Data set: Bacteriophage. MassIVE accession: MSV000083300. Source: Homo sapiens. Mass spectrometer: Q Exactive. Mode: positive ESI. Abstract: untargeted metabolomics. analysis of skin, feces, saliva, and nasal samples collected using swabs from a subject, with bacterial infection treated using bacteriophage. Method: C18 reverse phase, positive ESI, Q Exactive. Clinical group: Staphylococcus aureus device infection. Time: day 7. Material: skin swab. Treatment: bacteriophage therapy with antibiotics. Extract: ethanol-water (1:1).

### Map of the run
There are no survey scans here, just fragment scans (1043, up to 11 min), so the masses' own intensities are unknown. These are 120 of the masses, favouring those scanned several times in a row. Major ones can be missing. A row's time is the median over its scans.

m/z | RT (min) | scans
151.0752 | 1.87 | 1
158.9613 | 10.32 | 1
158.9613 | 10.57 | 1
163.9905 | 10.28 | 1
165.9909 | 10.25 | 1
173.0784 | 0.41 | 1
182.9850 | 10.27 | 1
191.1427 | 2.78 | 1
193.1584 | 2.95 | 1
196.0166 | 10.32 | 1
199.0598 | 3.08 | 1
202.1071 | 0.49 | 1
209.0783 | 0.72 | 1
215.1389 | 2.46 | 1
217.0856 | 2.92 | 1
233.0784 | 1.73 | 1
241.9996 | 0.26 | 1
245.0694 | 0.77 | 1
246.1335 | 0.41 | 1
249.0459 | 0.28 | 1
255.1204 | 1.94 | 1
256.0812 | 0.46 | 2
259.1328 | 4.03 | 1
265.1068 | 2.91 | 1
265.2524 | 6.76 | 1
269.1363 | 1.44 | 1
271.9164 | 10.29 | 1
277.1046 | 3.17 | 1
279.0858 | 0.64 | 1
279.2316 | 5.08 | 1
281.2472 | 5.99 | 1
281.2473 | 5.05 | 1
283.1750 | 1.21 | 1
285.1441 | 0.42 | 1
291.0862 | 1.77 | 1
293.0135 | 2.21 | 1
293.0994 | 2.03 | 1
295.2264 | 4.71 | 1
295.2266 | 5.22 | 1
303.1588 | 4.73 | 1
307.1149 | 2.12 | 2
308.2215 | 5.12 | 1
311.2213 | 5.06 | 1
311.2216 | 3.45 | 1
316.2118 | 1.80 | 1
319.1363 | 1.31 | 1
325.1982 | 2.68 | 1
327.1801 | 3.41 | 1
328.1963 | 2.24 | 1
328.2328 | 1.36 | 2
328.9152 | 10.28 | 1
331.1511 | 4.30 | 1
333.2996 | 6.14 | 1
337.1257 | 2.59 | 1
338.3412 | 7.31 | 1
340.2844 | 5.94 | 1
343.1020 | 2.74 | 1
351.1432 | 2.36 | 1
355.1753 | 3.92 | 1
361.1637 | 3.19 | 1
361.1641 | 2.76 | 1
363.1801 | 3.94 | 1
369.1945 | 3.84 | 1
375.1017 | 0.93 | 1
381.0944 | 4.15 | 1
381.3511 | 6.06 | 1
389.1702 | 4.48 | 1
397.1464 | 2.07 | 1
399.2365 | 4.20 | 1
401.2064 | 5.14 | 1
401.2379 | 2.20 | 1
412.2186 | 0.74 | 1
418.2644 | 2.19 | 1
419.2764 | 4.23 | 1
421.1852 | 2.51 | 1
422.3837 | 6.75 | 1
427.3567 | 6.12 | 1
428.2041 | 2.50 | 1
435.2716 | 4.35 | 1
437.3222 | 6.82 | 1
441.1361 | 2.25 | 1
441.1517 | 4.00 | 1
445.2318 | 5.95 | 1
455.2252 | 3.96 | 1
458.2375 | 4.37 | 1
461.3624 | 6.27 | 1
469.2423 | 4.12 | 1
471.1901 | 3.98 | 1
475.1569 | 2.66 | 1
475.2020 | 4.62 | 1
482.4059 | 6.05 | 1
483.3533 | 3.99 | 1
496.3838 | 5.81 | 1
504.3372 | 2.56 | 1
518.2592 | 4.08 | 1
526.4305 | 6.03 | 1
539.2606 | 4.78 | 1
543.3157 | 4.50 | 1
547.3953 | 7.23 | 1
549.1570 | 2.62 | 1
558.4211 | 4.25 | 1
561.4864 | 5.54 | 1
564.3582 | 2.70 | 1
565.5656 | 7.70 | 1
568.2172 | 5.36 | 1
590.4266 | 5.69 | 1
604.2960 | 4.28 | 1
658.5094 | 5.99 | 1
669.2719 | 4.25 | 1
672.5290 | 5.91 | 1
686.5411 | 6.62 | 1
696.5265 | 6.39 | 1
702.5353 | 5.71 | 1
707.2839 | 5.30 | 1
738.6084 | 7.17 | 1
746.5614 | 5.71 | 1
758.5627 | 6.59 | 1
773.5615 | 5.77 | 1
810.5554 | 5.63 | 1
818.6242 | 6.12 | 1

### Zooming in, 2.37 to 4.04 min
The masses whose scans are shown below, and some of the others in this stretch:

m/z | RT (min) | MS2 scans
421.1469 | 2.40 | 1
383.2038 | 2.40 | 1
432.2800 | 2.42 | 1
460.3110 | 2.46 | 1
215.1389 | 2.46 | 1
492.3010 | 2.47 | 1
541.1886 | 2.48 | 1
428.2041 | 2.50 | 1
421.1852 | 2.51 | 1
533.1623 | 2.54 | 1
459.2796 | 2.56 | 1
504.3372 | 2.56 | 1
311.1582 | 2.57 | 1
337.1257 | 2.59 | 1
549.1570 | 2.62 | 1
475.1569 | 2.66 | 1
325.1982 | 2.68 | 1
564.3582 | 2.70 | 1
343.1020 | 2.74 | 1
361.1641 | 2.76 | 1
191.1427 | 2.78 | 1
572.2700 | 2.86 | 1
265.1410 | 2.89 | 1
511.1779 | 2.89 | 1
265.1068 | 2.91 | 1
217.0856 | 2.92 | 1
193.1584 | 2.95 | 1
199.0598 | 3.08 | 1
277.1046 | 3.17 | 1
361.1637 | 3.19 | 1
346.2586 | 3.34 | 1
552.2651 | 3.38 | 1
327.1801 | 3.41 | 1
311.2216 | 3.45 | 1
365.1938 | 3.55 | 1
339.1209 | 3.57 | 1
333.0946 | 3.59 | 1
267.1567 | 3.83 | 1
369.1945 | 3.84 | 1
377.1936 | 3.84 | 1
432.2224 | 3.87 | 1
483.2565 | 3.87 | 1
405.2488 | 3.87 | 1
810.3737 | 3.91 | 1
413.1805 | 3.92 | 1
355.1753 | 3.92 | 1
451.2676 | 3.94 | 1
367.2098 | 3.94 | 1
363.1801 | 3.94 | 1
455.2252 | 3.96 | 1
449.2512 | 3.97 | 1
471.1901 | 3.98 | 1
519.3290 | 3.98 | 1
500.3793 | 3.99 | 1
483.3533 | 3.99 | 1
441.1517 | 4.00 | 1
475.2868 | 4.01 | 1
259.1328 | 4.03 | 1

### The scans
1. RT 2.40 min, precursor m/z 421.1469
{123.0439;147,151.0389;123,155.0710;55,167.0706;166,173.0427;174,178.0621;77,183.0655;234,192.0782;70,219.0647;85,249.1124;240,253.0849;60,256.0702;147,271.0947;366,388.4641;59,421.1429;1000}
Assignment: By mass alone: 167.0706 C9H11O3+, 123.0439 C7H7O2+.

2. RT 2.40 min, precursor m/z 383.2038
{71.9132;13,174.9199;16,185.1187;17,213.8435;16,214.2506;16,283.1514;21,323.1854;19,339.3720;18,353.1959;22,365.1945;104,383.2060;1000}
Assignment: Best ion formula, uncertain: C18H32NaO7+. This scan alone may not settle the call. (p = 0.70).
Peaks: 283.1514 C13H24NaO5+ | 323.1854 C18H27O5+ | 365.1945 C18H30NaO6+ loss of H2O | 383.2060 precursor

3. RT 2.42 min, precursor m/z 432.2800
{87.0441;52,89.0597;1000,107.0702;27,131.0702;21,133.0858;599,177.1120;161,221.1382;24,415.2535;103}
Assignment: [M+NH4]+ of C18H38O10, probably Nonaethylene glycol, OCCOCCOCCOCCOCCOCCOCCOCCOCCO. (p = 0.88). Class: Organooxygen compounds.
Possible structures for C18H38O10 [M+NH4]+ (probability): Nonaethylene glycol, OCCOCCOCCOCCOCCOCCOCCOCCOCCO, p=0.88 | none of these, p=0.12
Peaks: 87.0441 C4H7O2+ | 89.0597 C4H9O2+ (*CCOCCO) | 133.0858 C6H13O3+ (*CCOCCOCCO) | 177.1120 C8H17O4+ (*CCOCCOCCOCCO) | 415.2535 C18H39O10+ loss of NH3

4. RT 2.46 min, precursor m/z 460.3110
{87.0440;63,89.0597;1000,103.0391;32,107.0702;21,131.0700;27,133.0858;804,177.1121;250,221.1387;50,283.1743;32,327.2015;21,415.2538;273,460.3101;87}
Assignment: [M+NH4]+ of C20H42O10; best candidate, uncertain: PEG-10EO, CCOCCOCCOCCOCCOCCOCCOCCOCCOCCO. (p = 0.55). Class: Organooxygen compounds.
Possible structures for C20H42O10 [M+NH4]+ (probability): PEG-10EO, CCOCCOCCOCCOCCOCCOCCOCCOCCOCCO, p=0.55 | none of these, p=0.45
Peaks: 87.0440 C4H7O2+ | 89.0597 C4H9O2+ | 133.0858 C6H13O3+ | 177.1121 C8H17O4+ | 221.1387 C10H21O5+ | 415.2538 C18H39O10+ loss of C2H7N | 460.3101 precursor

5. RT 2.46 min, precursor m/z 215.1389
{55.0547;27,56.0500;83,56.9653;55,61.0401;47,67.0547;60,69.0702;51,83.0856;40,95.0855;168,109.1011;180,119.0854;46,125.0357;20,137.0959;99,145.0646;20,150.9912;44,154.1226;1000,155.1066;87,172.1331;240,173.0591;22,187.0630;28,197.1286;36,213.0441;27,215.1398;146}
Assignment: [M+H]+ of C10H18N2O3, probably Dethiobiotin, CC1NC(=O)NC1CCCCCC(=O)O. (p = 0.76).
Possible structures for C10H18N2O3 [M+H]+ (probability): Dethiobiotin, CC1NC(=O)NC1CCCCCC(=O)O, p=0.76 | none of these, p=0.24
Peaks: 56.0500 C3H6N+ | 67.0547 C5H7+ | 69.0702 C5H9+ | 95.0855 C7H11+ | 109.1011 C8H13+ | 119.0854 C9H11+ | 137.0959 C9H13O+ loss of CH6N2O2 | 154.1226 C9H16NO+ loss of CH3NO2 | 155.1066 C9H15O2+ loss of CH4N2O | 172.1331 C9H18NO2+ loss of HNCO | 215.1398 precursor

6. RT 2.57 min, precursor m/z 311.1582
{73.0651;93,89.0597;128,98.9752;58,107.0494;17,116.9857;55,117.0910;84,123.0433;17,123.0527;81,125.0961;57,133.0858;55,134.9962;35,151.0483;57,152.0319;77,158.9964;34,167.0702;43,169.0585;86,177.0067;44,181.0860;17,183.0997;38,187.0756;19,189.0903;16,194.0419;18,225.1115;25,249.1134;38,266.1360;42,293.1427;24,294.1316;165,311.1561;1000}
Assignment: Likely formula C13H24N2O5 ([M+Na]+, ion C13H24N2NaO5+). (p = 0.93).
Possible structures for C13H24N2O5 [M+Na]+ (probability): 5-amino-2-(3-hydroxyoctanoylamino)-5-oxopentanoic acid, CCCCCC(O)CC(=O)NC(CCC(N)=O)C(=O)O (in silico), p=0.15 | CC(C)CCC(O)CC(=O)NC(CCC(N)=O)C(=O)O (in silico), p=0.03 | none of these, p=0.82
Peaks: 73.0651 C4H9O+ | 89.0597 C4H9O2+ | 107.0494 C7H7O+ | 117.0910 C6H13O2+ | 123.0433 C7H7O2+ | 123.0527 C4H8N2NaO+ | 125.0961 C8H13O+ | 133.0858 C6H13O3+ | 151.0483 C5H8N2NaO2+ | 152.0319 C5H7NNaO3+ | 167.0702 C9H11O3+ | 169.0585 C5H10N2NaO3+ | 181.0860 C10H13O3+ | 183.0997 C8H16NaO3+ | 187.0756 C12H11O2+ | 189.0903 C12H13O2+ | 194.0419 C7H9NNaO4+ | 225.1115 C12H17O4+ | 266.1360 C12H21NNaO4+ loss of CH3NO | 294.1316 C13H21NNaO5+ loss of NH3 | 311.1561 precursor

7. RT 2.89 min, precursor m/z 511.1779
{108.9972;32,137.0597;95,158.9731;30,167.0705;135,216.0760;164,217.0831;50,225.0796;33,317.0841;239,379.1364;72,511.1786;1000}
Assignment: Likely formula C22H32O12 ([M+Na]+, ion C22H32NaO12+). (p = 0.93). Class: Organooxygen compounds.
Possible structures for C22H32O12 [M+Na]+ (probability): C=CCc1cc(OC)c(OC2OC(COC3OCC(O)(CO)C3O)C(O)C(O)C2O)c(OC)c1 (in silico), p=0.06 | CC=Cc1cc(OC)c(OC2OC(COC3OCC(O)C(O)C3O)C(O)C(O)C2O)c(OC)c1, p=0.04 | none of these, p=0.90
Peaks: 137.0597 C8H9O2+ | 167.0705 C9H11O3+ | 216.0760 C11H13NaO3+• | 217.0831 C11H14NaO3+ | 317.0841 C11H18NaO9+ | 379.1364 C17H24NaO8+ | 511.1786 precursor

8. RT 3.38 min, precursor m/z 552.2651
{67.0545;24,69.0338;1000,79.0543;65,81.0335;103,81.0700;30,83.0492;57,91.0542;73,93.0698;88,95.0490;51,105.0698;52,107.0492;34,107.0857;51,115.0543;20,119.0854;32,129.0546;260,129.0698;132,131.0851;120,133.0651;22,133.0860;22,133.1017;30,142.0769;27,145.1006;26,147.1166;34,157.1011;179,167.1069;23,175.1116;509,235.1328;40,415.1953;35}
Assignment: Ion C24H42NO13+; neutral C24H38O13, RDBE 6; structure open.
Peaks: 69.0338 C4H5O+ | 79.0543 C6H7+ | 81.0335 C5H5O+ | 83.0492 C5H7O+ | 91.0542 C7H7+ | 93.0698 C7H9+ | 95.0490 C6H7O+ | 105.0698 C8H9+ | 107.0857 C8H11+ | 129.0546 C6H9O3+ | 129.0698 C10H9+ | 131.0851 C10H11+ | 157.1011 C12H13+ | 175.1116 C12H15O+ | 235.1328 C14H19O3+

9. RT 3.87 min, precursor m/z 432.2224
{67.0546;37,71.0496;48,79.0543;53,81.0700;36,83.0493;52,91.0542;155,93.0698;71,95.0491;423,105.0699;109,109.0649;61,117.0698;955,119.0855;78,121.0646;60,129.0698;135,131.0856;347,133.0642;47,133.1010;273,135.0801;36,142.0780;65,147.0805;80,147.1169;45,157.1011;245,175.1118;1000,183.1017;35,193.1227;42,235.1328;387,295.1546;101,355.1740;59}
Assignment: Likely formula C20H30O9 ([M+NH4]+, ion C20H34NO9+). (p = 0.97).
Peaks: 71.0496 C4H7O+ | 79.0543 C6H7+ | 83.0493 C5H7O+ | 91.0542 C7H7+ | 93.0698 C7H9+ | 95.0491 C6H7O+ | 105.0699 C8H9+ | 109.0649 C7H9O+ | 117.0698 C9H9+ | 119.0855 C9H11+ | 121.0646 C8H9O+ | 129.0698 C10H9+ | 131.0856 C10H11+ | 133.0642 C9H9O+ | 133.1010 C10H13+ | 147.0805 C10H11O+ | 147.1169 C11H15+ | 157.1011 C12H13+ | 175.1118 C12H15O+ | 193.1227 C12H17O2+ | 235.1328 C14H19O3+ | 295.1546 C16H23O5+ | 355.1740 C18H27O7+ loss of C2H7NO2

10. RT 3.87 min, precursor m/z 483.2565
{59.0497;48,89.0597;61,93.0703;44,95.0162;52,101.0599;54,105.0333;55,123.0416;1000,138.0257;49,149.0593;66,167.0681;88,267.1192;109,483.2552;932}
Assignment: Best ion formula, uncertain: C23H40NaO9+. This ion alone may not settle the call. (p = 0.61).
Peaks: 59.0497 C3H7O+ | 89.0597 C4H9O2+ | 93.0703 C7H9+ | 101.0599 C5H9O2+ | 105.0333 C7H5O+ | 123.0416 C5H8NaO2+ | 149.0593 C9H9O2+ | 167.0681 C7H12NaO3+ | 267.1192 C12H20NaO5+ | 483.2552 precursor

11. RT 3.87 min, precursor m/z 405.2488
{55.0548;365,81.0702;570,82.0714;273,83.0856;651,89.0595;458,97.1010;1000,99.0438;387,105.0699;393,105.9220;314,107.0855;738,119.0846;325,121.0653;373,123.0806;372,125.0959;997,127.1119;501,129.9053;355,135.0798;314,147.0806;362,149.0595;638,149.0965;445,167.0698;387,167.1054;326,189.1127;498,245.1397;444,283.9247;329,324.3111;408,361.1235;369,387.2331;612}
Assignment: Best ion formula, uncertain: C20H37O8+.
Peaks: 55.0548 C4H7+ | 81.0702 C6H9+ | 83.0856 C6H11+ | 89.0595 C4H9O2+ | 97.1010 C7H13+ | 99.0438 C5H7O2+ | 105.0699 C8H9+ | 107.0855 C8H11+ | 119.0846 C9H11+ | 121.0653 C8H9O+ | 123.0806 C8H11O+ | 125.0959 C8H13O+ | 127.1119 C8H15O+ | 135.0798 C9H11O+ | 147.0806 C10H11O+ | 149.0595 C9H9O2+ | 149.0965 C10H13O+ | 167.0698 C9H11O3+ | 189.1127 C9H17O4+

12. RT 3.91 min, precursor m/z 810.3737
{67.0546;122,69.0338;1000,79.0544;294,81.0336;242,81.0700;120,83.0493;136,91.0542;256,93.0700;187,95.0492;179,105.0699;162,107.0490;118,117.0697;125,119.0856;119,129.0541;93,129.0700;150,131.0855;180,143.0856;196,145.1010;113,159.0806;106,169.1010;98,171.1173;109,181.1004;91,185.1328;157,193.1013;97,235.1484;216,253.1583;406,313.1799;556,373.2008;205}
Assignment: By mass alone: 171.1173 C13H15+, 169.1010 C13H13+, 145.1010 C11H13+, 143.0856 C11H11+, 131.0855 C10H11+, 129.0700 C10H9+, 129.0541 C6H9O3+, 119.0856 C9H11+, 117.0697 C9H9+, 107.0490 C7H7O+, 105.0699 C8H9+, 95.0492 C6H7O+, 93.0700 C7H9+, 91.0542 C7H7+, 83.0493 C5H7O+, 81.0700 C6H9+, 81.0336 C5H5O+, 79.0544 C6H7+, 69.0338 C4H5O+, 67.0546 C5H7+.

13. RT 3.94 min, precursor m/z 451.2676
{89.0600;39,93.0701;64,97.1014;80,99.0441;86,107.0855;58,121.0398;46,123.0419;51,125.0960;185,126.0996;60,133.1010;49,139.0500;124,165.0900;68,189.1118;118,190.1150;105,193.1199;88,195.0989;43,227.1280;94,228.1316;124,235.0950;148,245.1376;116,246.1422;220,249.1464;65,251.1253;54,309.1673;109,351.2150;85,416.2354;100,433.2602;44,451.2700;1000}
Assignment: By mass alone: 139.0500 C6H7N2O2+, 133.1010 C10H13+, 125.0960 C8H13O+, 107.0855 C8H11+, 99.0441 C5H7O2+, 97.1014 C7H13+, 93.0701 C7H9+, 89.0600 C4H9O2+.

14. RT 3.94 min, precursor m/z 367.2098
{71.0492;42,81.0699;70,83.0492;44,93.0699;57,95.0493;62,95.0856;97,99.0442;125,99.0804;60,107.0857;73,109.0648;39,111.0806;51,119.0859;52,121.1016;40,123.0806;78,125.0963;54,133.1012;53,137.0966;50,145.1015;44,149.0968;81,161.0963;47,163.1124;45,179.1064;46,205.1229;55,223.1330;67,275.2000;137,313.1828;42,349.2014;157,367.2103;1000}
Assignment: By mass alone: 145.1015 C11H13+, 133.1012 C10H13+, 125.0963 C8H13O+, 123.0806 C8H11O+, 121.1016 C9H13+, 119.0859 C9H11+, 111.0806 C7H11O+, 109.0648 C7H9O+, 107.0857 C8H11+, 99.0804 C6H11O+, 99.0442 C5H7O2+, 95.0856 C7H11+, 95.0493 C6H7O+, 93.0699 C7H9+, 83.0492 C5H7O+, 81.0699 C6H9+, 71.0492 C4H7O+.

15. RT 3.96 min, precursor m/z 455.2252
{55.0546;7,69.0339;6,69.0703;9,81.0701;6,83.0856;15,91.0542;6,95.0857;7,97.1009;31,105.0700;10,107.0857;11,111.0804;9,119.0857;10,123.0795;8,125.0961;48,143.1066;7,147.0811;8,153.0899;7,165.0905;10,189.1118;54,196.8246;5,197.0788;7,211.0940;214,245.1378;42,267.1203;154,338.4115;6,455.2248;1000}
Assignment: Best ion formula, uncertain: C21H36NaO9+.
Peaks: 69.0703 C5H9+ | 83.0856 C6H11+ | 97.1009 C7H13+ | 105.0700 C8H9+ | 107.0857 C8H11+ | 111.0804 C7H11O+ | 119.0857 C9H11+ | 125.0961 C8H13O+ | 165.0905 C10H13O2+ | 189.1118 C9H17O4+ | 211.0940 C9H16NaO4+ | 245.1378 C12H21O5+ | 267.1203 C12H20NaO5+ | 455.2248 precursor

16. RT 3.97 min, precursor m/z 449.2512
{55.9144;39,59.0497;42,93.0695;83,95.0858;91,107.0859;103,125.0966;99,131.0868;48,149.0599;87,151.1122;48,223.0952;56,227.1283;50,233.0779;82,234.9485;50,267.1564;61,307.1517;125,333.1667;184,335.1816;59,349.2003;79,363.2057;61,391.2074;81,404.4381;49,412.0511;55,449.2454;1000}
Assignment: By mass alone: 151.1122 C10H15O+, 125.0966 C8H13O+, 107.0859 C8H11+, 95.0858 C7H11+, 93.0695 C7H9+, 59.0497 C3H7O+.

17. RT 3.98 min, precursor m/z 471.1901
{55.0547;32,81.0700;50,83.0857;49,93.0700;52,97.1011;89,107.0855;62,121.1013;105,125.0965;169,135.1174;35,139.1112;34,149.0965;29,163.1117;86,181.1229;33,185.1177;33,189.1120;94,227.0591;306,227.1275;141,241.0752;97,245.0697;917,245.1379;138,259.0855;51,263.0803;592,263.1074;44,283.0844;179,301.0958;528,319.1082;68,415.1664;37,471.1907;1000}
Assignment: By mass alone: 163.1117 C11H15O+, 125.0965 C8H13O+, 121.1013 C9H13+, 107.0855 C8H11+, 97.1011 C7H13+, 93.0700 C7H9+, 83.0857 C6H11+, 81.0700 C6H9+. Candidate ion formulas, none certain: C20H31N4O7S+ 0.17.

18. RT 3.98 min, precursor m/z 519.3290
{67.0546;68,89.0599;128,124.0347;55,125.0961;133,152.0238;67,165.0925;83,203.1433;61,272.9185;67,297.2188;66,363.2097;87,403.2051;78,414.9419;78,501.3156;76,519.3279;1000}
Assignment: Best ion formula, uncertain: C28H48NaO7+. (p = 0.54).
Peaks: 67.0546 C5H7+ | 125.0961 C8H13O+ | 203.1433 C14H19O+ | 297.2188 C19H30NaO+ | 519.3279 precursor

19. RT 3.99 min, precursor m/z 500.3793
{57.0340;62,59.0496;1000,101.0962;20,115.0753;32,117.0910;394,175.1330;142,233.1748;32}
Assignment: [M+NH4]+ of C24H50O9, probably PPG (8), CC(O)COC(C)COC(C)COC(C)COC(C)COC(C)COC(C)COC(C)CO. (p = 0.72).
Possible structures for C24H50O9 [M+NH4]+ (probability): PPG (8), CC(O)COC(C)COC(C)COC(C)COC(C)COC(C)COC(C)COC(C)CO, p=0.72 | CC(O)COC(C)COC(C)COC(C)COCC(C)OCC(C)OCC(C)OCC(C)O, p=0.06 | none of these, p=0.22
Peaks: 57.0340 C3H5O+ | 59.0496 C3H7O+ | 117.0910 C6H13O2+ | 175.1330 C9H19O3+

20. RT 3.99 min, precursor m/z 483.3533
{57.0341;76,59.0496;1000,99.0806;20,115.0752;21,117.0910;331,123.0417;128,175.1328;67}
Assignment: Appears at about the same time as scan 19, and together they fit one molecule, C24H50O9, as [M+NH4]+ there and [M+H]+ here. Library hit: PPG (8); C24H50O9; [M+H]+; CC(O)COC(C)COC(C)COC(C)COC(C)COC(C)COC(C)COC(C)CO.
Peaks: 57.0341 C3H5O+ | 59.0496 C3H7O+ | 99.0806 C6H11O+ | 115.0752 C6H11O2+ | 117.0910 C6H13O2+ | 175.1328 C9H19O3+

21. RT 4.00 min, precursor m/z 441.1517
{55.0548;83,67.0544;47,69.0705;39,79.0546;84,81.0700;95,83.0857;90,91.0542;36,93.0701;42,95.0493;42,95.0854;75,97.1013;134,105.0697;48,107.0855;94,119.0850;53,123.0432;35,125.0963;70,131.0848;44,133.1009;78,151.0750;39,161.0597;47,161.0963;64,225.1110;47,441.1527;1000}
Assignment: Likely formula C22H26O8 ([M+Na]+, ion C22H26NaO8+). This scan alone may not settle the call. (p = 0.79).
Possible structures for C22H26O8 [M+Na]+ (probability): syringaresinol, COc1cc(C2OCC3C(c4cc(OC)c(O)c(OC)c4)OCC23)cc(OC)c1O, p=0.24 | none of these, p=0.76
Peaks: 55.0548 C4H7+ | 67.0544 C5H7+ | 69.0705 C5H9+ | 79.0546 C6H7+ | 81.0700 C6H9+ | 83.0857 C6H11+ | 91.0542 C7H7+ | 93.0701 C7H9+ | 95.0493 C6H7O+ | 95.0854 C7H11+ | 97.1013 C7H13+ | 105.0697 C8H9+ | 107.0855 C8H11+ | 119.0850 C9H11+ | 123.0432 C7H7O2+ | 125.0963 C8H13O+ | 131.0848 C10H11+ | 133.1009 C10H13+ | 151.0750 C9H11O2+ | 161.0597 C10H9O2+ | 161.0963 C11H13O+ | 441.1527 precursor

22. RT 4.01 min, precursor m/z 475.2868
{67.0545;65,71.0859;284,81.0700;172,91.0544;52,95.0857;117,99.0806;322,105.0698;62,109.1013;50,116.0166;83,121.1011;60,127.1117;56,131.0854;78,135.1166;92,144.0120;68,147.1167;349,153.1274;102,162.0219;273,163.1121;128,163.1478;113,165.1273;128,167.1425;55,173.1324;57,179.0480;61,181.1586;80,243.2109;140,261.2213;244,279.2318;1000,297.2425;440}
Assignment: By mass alone: 173.1324 C13H17+, 167.1425 C11H19O+, 165.1273 C11H17O+, 163.1478 C12H19+, 163.1121 C11H15O+, 153.1274 C10H17O+, 147.1167 C11H15+, 135.1166 C10H15+, 131.0854 C10H11+, 127.1117 C8H15O+, 121.1011 C9H13+, 109.1013 C8H13+, 105.0698 C8H9+, 99.0806 C6H11O+, 95.0857 C7H11+, 91.0544 C7H7+, 81.0700 C6H9+, 71.0859 C5H11+, 67.0545 C5H7+. Candidate ion formulas, none certain: C28H43O4S+ 0.21.

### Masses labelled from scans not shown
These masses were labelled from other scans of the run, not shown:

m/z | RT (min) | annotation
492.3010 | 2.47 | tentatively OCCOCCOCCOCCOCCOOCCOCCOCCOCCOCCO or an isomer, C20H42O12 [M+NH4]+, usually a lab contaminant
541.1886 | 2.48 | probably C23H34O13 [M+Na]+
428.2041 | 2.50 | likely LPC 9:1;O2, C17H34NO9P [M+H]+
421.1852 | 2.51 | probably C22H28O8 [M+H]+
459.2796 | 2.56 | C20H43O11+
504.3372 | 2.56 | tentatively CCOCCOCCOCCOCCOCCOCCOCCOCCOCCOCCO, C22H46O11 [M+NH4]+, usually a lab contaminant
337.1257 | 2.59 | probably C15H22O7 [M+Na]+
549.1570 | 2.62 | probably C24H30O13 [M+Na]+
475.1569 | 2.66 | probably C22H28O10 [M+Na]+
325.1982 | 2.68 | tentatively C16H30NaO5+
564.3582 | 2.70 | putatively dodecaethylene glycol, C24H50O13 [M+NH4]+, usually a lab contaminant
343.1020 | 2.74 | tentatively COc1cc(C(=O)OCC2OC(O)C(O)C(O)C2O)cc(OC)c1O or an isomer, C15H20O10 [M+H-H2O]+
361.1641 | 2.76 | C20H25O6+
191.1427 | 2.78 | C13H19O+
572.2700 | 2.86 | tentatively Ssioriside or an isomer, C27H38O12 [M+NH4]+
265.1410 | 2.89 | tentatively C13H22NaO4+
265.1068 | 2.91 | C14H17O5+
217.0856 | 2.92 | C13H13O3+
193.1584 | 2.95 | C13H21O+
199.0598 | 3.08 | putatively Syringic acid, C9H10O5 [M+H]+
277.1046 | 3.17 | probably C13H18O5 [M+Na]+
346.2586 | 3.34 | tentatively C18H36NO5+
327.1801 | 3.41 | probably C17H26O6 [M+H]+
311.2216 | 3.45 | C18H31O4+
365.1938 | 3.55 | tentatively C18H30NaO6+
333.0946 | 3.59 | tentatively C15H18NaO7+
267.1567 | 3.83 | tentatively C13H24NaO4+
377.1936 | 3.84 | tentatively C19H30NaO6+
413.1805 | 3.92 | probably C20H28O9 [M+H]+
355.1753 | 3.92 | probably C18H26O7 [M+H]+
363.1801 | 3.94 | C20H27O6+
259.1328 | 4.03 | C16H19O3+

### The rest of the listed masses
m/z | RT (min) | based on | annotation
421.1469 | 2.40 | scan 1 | unknown
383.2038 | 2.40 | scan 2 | tentatively C18H32NaO7+
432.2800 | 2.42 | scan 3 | likely Nonaethylene glycol, C18H38O10 [M+NH4]+, usually a lab contaminant
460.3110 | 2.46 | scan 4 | tentatively PEG-10EO, C20H42O10 [M+NH4]+, usually a lab contaminant
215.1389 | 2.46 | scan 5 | likely Dethiobiotin, C10H18N2O3 [M+H]+
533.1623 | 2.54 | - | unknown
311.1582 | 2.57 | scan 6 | probably C13H24N2O5 [M+Na]+
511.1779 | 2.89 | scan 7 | probably C22H32O12 [M+Na]+
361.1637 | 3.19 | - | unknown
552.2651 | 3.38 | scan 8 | C24H42NO13+
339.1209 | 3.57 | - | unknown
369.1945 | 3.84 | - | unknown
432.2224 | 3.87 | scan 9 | probably C20H30O9 [M+NH4]+
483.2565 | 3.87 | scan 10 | tentatively C23H40NaO9+
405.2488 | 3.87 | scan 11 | tentatively C20H37O8+
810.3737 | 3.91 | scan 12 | unknown
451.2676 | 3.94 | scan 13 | unknown
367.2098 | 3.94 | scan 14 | unknown
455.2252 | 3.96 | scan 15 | tentatively C21H36NaO9+
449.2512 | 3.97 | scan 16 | unknown
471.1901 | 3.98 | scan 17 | unknown
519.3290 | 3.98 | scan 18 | tentatively C28H48NaO7+
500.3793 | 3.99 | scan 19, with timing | probably [M+NH4]+ of the molecule that gives 483.3533 (putatively PPG (8)), usually a lab contaminant
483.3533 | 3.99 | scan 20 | putatively PPG (8), C24H50O9 [M+H]+, usually a lab contaminant
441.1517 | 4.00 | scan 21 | probably C22H26O8 [M+Na]+
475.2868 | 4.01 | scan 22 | unknown

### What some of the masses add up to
- At 3.99 min, 2 masses probably come from one molecule, putatively PPG (8) (C24H50O9), usually a lab contaminant: 483.3533 [M+H]+ and 500.3793 [M+NH4]+.